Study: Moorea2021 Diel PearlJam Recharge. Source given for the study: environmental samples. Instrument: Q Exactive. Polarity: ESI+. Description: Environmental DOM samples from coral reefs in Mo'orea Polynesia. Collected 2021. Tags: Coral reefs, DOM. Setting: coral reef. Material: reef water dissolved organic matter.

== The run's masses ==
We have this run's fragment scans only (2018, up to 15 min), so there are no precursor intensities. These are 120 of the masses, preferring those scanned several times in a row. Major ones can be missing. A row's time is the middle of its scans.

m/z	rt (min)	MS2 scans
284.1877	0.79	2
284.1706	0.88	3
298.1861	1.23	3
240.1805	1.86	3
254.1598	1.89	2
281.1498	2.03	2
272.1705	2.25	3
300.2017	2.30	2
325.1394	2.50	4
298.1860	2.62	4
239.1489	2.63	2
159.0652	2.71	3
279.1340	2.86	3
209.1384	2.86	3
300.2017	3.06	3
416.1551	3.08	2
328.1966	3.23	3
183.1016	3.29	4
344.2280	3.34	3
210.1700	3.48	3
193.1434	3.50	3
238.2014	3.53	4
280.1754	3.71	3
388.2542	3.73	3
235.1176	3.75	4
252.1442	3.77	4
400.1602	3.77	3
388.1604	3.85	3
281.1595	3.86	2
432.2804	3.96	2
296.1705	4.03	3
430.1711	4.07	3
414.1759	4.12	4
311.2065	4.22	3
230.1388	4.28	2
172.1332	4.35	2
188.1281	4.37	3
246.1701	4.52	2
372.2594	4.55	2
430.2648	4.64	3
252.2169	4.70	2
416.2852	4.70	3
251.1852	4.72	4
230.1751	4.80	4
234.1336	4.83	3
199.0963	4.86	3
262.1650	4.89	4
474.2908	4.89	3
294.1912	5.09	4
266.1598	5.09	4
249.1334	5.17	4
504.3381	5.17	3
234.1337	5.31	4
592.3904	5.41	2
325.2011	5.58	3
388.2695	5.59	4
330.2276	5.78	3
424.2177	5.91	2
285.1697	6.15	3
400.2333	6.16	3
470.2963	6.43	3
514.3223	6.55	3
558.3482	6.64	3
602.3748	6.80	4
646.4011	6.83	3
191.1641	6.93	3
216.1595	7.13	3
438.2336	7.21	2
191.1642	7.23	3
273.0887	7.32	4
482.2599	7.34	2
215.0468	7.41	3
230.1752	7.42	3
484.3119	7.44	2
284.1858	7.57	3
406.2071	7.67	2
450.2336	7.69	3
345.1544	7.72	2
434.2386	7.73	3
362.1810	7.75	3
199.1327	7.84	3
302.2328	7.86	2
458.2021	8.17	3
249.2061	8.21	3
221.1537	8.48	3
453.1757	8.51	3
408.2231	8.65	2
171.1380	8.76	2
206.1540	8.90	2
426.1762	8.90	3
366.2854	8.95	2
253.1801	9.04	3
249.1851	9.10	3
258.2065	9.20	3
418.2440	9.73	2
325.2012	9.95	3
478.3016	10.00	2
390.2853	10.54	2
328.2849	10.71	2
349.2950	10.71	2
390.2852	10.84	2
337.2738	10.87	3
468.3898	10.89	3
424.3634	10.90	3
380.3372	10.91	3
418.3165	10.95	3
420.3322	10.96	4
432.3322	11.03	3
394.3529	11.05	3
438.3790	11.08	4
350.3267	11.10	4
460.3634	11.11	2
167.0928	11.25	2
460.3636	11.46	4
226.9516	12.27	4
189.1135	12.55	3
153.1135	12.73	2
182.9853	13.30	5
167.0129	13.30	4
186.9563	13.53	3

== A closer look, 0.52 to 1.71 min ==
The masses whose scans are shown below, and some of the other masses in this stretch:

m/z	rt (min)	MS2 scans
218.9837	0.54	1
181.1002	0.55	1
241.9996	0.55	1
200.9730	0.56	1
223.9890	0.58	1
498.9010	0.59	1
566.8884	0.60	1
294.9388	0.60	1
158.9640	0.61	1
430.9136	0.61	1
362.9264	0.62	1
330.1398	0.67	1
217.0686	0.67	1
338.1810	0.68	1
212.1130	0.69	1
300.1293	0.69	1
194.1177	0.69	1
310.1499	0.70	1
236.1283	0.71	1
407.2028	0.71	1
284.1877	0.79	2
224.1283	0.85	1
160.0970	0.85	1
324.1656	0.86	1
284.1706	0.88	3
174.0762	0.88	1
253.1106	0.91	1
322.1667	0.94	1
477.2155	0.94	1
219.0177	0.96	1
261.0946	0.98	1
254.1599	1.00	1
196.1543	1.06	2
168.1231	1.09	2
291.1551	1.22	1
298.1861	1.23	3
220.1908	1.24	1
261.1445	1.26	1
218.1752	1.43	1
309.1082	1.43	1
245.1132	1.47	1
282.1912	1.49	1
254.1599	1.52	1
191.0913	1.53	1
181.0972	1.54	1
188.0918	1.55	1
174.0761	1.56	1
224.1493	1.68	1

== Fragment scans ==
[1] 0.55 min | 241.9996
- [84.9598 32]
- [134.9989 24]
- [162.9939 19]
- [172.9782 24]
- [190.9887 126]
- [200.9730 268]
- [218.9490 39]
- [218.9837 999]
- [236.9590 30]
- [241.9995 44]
Likely inorganic or metal-containing ion. Confidence 0.80.

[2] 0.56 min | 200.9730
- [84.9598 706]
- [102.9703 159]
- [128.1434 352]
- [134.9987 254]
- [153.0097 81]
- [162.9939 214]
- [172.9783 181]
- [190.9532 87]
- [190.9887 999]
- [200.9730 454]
Probably not a sample metabolite as such: calcium adduct ion, CaC8H3NO3+. Confidence 0.93.

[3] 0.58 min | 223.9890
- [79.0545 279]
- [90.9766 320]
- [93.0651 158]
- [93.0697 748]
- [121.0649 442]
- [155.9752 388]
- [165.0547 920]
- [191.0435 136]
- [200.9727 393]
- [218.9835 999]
Likely inorganic or metal-containing ion. This scan alone may not settle the call. Confidence 0.78.

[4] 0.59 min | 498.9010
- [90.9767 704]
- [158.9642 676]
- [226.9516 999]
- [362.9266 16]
Likely salt cluster ion. Confidence 0.96.

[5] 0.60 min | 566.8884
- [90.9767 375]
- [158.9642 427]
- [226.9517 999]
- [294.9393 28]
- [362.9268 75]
Likely salt cluster ion. Confidence 0.80.

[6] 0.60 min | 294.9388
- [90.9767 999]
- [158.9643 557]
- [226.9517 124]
Likely salt cluster ion. Confidence 0.80.

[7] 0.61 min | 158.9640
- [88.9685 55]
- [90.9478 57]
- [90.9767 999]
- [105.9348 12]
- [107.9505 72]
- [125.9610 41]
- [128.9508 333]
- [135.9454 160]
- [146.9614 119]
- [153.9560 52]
Likely salt cluster ion. Confidence 0.80.

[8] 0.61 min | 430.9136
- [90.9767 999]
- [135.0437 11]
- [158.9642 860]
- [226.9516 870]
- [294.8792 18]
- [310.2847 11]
Likely salt cluster ion. Confidence 0.84.

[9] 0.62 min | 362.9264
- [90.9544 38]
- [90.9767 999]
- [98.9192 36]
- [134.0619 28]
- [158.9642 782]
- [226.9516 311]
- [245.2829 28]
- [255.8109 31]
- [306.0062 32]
Likely salt cluster ion. Confidence 0.80.

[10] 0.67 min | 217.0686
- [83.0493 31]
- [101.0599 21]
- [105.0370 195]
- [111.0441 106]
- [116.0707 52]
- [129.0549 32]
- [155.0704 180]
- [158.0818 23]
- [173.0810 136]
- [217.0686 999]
Tentative composition C7H14NaO6+. This scan alone may not settle the call.

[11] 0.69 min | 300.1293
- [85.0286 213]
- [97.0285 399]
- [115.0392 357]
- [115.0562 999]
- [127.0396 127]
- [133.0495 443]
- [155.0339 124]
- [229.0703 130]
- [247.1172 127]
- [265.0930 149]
Ion C10H22NO9+, likely [M+NH4]+ of C10H18O9; structure open. Confidence 0.86.
Fragment ions: 265.0930 = C10H17O8+ (loss of H2O + NH3) | 229.0703 = C10H13O6+ | 155.0339 = C7H7O4+ | 133.0495 = C5H9O4+ | 127.0396 = C6H7O3+ | 115.0392 = C5H7O3+ | 97.0285 = C5H5O2+ | 85.0286 = C4H5O2+

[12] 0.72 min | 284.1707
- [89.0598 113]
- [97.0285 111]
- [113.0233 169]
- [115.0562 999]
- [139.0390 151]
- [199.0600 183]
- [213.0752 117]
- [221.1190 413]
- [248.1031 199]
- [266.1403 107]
Tentative composition C11H26NO7+. This spectrum alone may not be enough to confirm it.

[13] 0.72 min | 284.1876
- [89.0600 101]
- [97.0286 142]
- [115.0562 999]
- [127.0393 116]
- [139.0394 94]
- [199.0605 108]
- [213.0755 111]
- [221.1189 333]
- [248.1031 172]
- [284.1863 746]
Small ions: 139.0394 C7H7O3+, 127.0393 C6H7O3+, 97.0286 C5H5O2+, 89.0600 C4H9O2+. Formula: undetermined. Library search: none.

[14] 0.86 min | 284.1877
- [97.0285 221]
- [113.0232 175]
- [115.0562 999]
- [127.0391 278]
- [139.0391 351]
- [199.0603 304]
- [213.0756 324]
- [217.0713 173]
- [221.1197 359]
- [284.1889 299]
Small ions: 139.0391 C7H7O3+, 127.0391 C6H7O3+, 97.0285 C5H5O2+. Formula: undetermined. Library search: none.

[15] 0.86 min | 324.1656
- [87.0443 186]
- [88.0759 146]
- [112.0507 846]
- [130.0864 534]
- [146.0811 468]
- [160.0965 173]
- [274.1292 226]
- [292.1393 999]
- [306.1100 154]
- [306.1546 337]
Ion C13H26NO8+, likely [M+H]+ of C13H25NO8; structure open. This scan alone may not settle the call. Confidence 0.90.
Fragment ions: 306.1546 = C13H24NO7+ (loss of H2O) | 292.1393 = C12H22NO7+ (loss of CH4O) | 274.1292 = C12H20NO6+ | 160.0965 = C7H14NO3+ | 146.0811 = C6H12NO3+ | 130.0864 = C6H12NO2+ | 88.0759 = C4H10NO+ | 87.0443 = C4H7O2+

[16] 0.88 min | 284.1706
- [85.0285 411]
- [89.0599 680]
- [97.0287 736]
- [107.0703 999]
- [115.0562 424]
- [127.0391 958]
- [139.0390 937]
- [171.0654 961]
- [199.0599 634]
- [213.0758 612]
Tentative composition C11H26NO7+. Another ion of the same compound would help confirm this. Confidence 0.72.
Fragment ions: 171.0654 = C8H11O4+ | 139.0390 = C7H7O3+ | 127.0391 = C6H7O3+ | 107.0703 = C4H11O3+ | 97.0287 = C5H5O2+ | 89.0599 = C4H9O2+ | 85.0285 = C4H5O2+

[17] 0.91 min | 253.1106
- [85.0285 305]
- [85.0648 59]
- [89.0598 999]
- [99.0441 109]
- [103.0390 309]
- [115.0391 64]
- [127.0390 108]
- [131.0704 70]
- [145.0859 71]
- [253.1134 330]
Formula candidates: C10H21O5S+ 0.55. If right, neutral C10H20O5S, [M+H]+. If C10H21O5S+: peaks explained: 145.0859 C7H13O3+, 131.0704 C6H11O3+, 127.0390 C6H7O3+, 115.0391 C5H7O3+, 103.0390 C4H7O3+, 99.0441 C5H7O2+, 89.0598 C4H9O2+, 85.0648 C5H9O+, 85.0285 C4H5O2+. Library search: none.

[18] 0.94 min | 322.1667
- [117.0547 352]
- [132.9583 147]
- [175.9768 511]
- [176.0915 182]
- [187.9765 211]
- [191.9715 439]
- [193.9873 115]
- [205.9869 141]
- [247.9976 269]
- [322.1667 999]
Tentative composition C17H24NO5+. This scan alone may not settle the call. Much of the strong signal is not assigned to this ion.

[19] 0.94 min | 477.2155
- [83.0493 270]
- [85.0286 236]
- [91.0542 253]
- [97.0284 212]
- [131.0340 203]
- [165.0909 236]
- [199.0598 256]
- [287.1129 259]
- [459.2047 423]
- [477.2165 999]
Mass differences fit H2O to 459.2047. Small ions: 131.0340 C5H7O4+, 97.0284 C5H5O2+, 91.0542 C7H7+, 85.0286 C4H5O2+, 83.0493 C5H7O+. Commonly read as 91.0542 (benzyl or tropylium), though other structures fit. Formula candidates: C22H37O9S+ 0.28. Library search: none.

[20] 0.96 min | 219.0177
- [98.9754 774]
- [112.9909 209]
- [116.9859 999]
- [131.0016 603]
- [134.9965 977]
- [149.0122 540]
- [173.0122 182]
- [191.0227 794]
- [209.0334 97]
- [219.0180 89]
Probably not a sample metabolite as such: calcium adduct ion, CaC6H11O6+. Confidence 0.94.

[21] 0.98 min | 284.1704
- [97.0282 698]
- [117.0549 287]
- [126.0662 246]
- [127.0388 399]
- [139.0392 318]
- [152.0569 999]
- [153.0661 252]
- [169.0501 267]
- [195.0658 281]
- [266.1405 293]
Tentative composition C11H26NO7+. Another ion of the same compound would help confirm this.

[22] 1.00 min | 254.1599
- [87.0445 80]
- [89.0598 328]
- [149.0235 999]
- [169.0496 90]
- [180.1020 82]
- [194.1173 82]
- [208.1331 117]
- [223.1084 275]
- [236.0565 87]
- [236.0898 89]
Tentative composition C10H24NO6+. Another ion of the same compound would help confirm this.

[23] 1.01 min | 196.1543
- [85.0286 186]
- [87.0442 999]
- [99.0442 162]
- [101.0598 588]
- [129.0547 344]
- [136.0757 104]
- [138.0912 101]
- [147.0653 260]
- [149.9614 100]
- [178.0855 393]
[M+NH4]+ of C8H18O4; a weak lead is 2-[2-(2-Ethoxyethoxy)ethoxy]ethanol, CCOCCOCCOCCO or something close to it. This scan alone may not settle the call. Confidence 0.57.
Structure candidates for C8H18O4 [M+NH4]+, most likely first: 0.27 2-[2-(2-Ethoxyethoxy)ethoxy]ethanol, CCOCCOCCOCCO | 0.73 not listed
Fragment ions: 101.0598 = C5H9O2+ | 99.0442 = C5H7O2+ | 87.0442 = C4H7O2+ | 85.0286 = C4H5O2+

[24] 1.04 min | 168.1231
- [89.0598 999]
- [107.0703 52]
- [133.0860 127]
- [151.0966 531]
Likely Triethylene glycol, OCCOCCOCCO (C6H14O4, [M+NH4]+). Confidence 0.81.
Structure candidates for C6H14O4 [M+NH4]+, most likely first: 0.81 Triethylene glycol, OCCOCCOCCO | 0.19 not listed
Fragment ions: 151.0966 = C6H15O4+ (loss of NH3) | 133.0860 = C6H13O3+ (loss of H2O + NH3) | 107.0703 = C4H11O3+ (*OCCOCCO) | 89.0598 = C4H9O2+ (*CCOCCO)

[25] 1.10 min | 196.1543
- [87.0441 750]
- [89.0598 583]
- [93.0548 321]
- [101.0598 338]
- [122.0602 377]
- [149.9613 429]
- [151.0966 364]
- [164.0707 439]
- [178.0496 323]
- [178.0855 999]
Tentative composition C8H22NO4+. This scan alone may not settle the call.

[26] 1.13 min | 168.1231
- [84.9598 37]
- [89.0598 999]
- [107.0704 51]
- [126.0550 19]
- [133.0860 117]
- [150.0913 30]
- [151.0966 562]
Likely Triethylene glycol, OCCOCCOCCO (C6H14O4, [M+NH4]+). Confidence 0.80.
Structure candidates for C6H14O4 [M+NH4]+, most likely first: 0.80 Triethylene glycol, OCCOCCOCCO | 0.20 not listed
Fragment ions: 151.0966 = C6H15O4+ (loss of NH3) | 133.0860 = C6H13O3+ (loss of H2O + NH3) | 107.0704 = C4H11O3+ (*OCCOCCO) | 89.0598 = C4H9O2+ (*CCOCCO)

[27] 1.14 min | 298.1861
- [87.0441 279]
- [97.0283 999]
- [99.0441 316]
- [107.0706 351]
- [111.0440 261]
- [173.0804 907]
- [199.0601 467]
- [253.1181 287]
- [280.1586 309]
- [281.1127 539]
Small ions: 107.0706 C4H11O3+, 97.0283 C5H5O2+, 87.0441 C4H7O2+. Formula: undetermined. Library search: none.

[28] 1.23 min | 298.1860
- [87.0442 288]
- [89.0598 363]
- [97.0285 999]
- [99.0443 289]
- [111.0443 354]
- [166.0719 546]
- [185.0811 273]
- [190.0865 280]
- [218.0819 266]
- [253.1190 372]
Small ions: 97.0285 C5H5O2+, 89.0598 C4H9O2+, 87.0442 C4H7O2+. Commonly read as 89.0598 (polyethylene glycol unit), though other structures fit. Formula: undetermined. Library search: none.

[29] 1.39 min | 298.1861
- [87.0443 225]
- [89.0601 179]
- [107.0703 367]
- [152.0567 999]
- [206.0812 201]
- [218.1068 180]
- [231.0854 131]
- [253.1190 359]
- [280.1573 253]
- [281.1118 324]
Small ions: 107.0703 C4H11O3+, 89.0601 C4H9O2+, 87.0443 C4H7O2+. Commonly read as 89.0601 (polyethylene glycol unit), though other structures fit. Formula: undetermined. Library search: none.

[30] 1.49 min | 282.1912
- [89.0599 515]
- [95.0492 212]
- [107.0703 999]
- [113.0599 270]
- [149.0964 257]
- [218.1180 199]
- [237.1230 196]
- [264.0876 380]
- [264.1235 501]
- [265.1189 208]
Tentative composition C12H28NO6+. Confidence 0.71.
Fragment ions: 149.0964 = C10H13O+ | 113.0599 = C6H9O2+ | 107.0703 = C4H11O3+ | 95.0492 = C6H7O+ | 89.0599 = C4H9O2+

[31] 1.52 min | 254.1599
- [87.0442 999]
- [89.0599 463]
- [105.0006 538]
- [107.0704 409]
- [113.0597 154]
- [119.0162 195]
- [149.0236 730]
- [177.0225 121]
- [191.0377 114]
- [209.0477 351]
Tentative composition C10H24NO6+.

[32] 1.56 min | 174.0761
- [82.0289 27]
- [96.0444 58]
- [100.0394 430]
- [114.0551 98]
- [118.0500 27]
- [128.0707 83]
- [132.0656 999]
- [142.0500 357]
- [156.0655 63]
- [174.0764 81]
Ion C7H12NO4+, likely [M+H]+ of C7H11NO4; structure open. Confidence 0.89.
Fragment ions: 174.0764 = C7H12NO4+ (precursor) | 156.0655 = C7H10NO3+ (loss of H2O) | 142.0500 = C6H8NO3+ (loss of CH4O) | 132.0656 = C5H10NO3+ (loss of C2H2O) | 128.0707 = C6H10NO2+ (loss of CH2O2) | 114.0551 = C5H8NO2+ (loss of C2H4O2) | 100.0394 = C4H6NO2+ (loss of C3H6O2) | 96.0444 = C5H6NO+ (loss of C2H6O3)

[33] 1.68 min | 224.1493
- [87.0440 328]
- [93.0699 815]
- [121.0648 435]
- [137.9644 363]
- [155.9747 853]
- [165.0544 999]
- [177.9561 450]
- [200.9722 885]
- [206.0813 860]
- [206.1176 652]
Formula: undetermined. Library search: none.

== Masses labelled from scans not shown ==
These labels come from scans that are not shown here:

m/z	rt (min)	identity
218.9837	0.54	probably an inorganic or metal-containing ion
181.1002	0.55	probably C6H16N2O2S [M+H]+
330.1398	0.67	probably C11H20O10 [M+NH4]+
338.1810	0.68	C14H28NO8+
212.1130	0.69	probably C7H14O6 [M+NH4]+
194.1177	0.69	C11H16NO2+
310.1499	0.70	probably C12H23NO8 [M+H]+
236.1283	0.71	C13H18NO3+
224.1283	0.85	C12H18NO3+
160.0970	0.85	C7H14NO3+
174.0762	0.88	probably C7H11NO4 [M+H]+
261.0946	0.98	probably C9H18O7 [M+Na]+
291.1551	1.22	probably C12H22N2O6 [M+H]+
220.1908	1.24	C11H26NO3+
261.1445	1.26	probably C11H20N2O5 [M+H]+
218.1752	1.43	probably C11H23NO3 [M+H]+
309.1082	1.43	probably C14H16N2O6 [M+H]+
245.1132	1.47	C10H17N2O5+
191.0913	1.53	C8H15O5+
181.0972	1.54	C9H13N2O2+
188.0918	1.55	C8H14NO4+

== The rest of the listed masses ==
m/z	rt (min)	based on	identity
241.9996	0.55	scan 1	probably an inorganic or metal-containing ion
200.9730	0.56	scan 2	probably a calcium adduct ion
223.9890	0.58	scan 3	probably an inorganic or metal-containing ion
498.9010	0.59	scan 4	probably a salt cluster ion
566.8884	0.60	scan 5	probably a salt cluster ion
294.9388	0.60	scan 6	probably a salt cluster ion
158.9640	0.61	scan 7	probably a salt cluster ion
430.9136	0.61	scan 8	probably a salt cluster ion
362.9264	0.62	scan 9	probably a salt cluster ion
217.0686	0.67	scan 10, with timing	probably [M+Na]+ of the molecule that gives 212.1130 (C7H14O6)
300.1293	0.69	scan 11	probably C10H18O9 [M+NH4]+
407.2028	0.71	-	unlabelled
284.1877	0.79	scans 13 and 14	unlabelled
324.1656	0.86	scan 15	probably C13H25NO8 [M+H]+
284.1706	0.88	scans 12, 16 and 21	tentatively C11H26NO7+
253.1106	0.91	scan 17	unlabelled
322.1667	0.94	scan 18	tentatively C17H24NO5+ (the spectrum may be mixed)
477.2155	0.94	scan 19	unlabelled
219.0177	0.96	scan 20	probably a calcium adduct ion
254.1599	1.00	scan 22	tentatively C10H24NO6+
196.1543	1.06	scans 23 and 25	tentatively 2-[2-(2-Ethoxyethoxy)ethoxy]ethanol or an isomer, C8H18O4 [M+NH4]+, usually a lab contaminant
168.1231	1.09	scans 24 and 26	likely Triethylene glycol, C6H14O4 [M+NH4]+, usually a lab contaminant
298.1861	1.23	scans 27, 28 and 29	unlabelled
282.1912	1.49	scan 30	tentatively C12H28NO6+
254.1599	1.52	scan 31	tentatively C10H24NO6+
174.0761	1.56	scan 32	probably C7H11NO4 [M+H]+
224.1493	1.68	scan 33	unlabelled

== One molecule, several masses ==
- At 0.69 min, 2 masses probably come from one molecule, C7H14O6: 212.1130 [M+NH4]+ and 217.0686 [M+Na]+.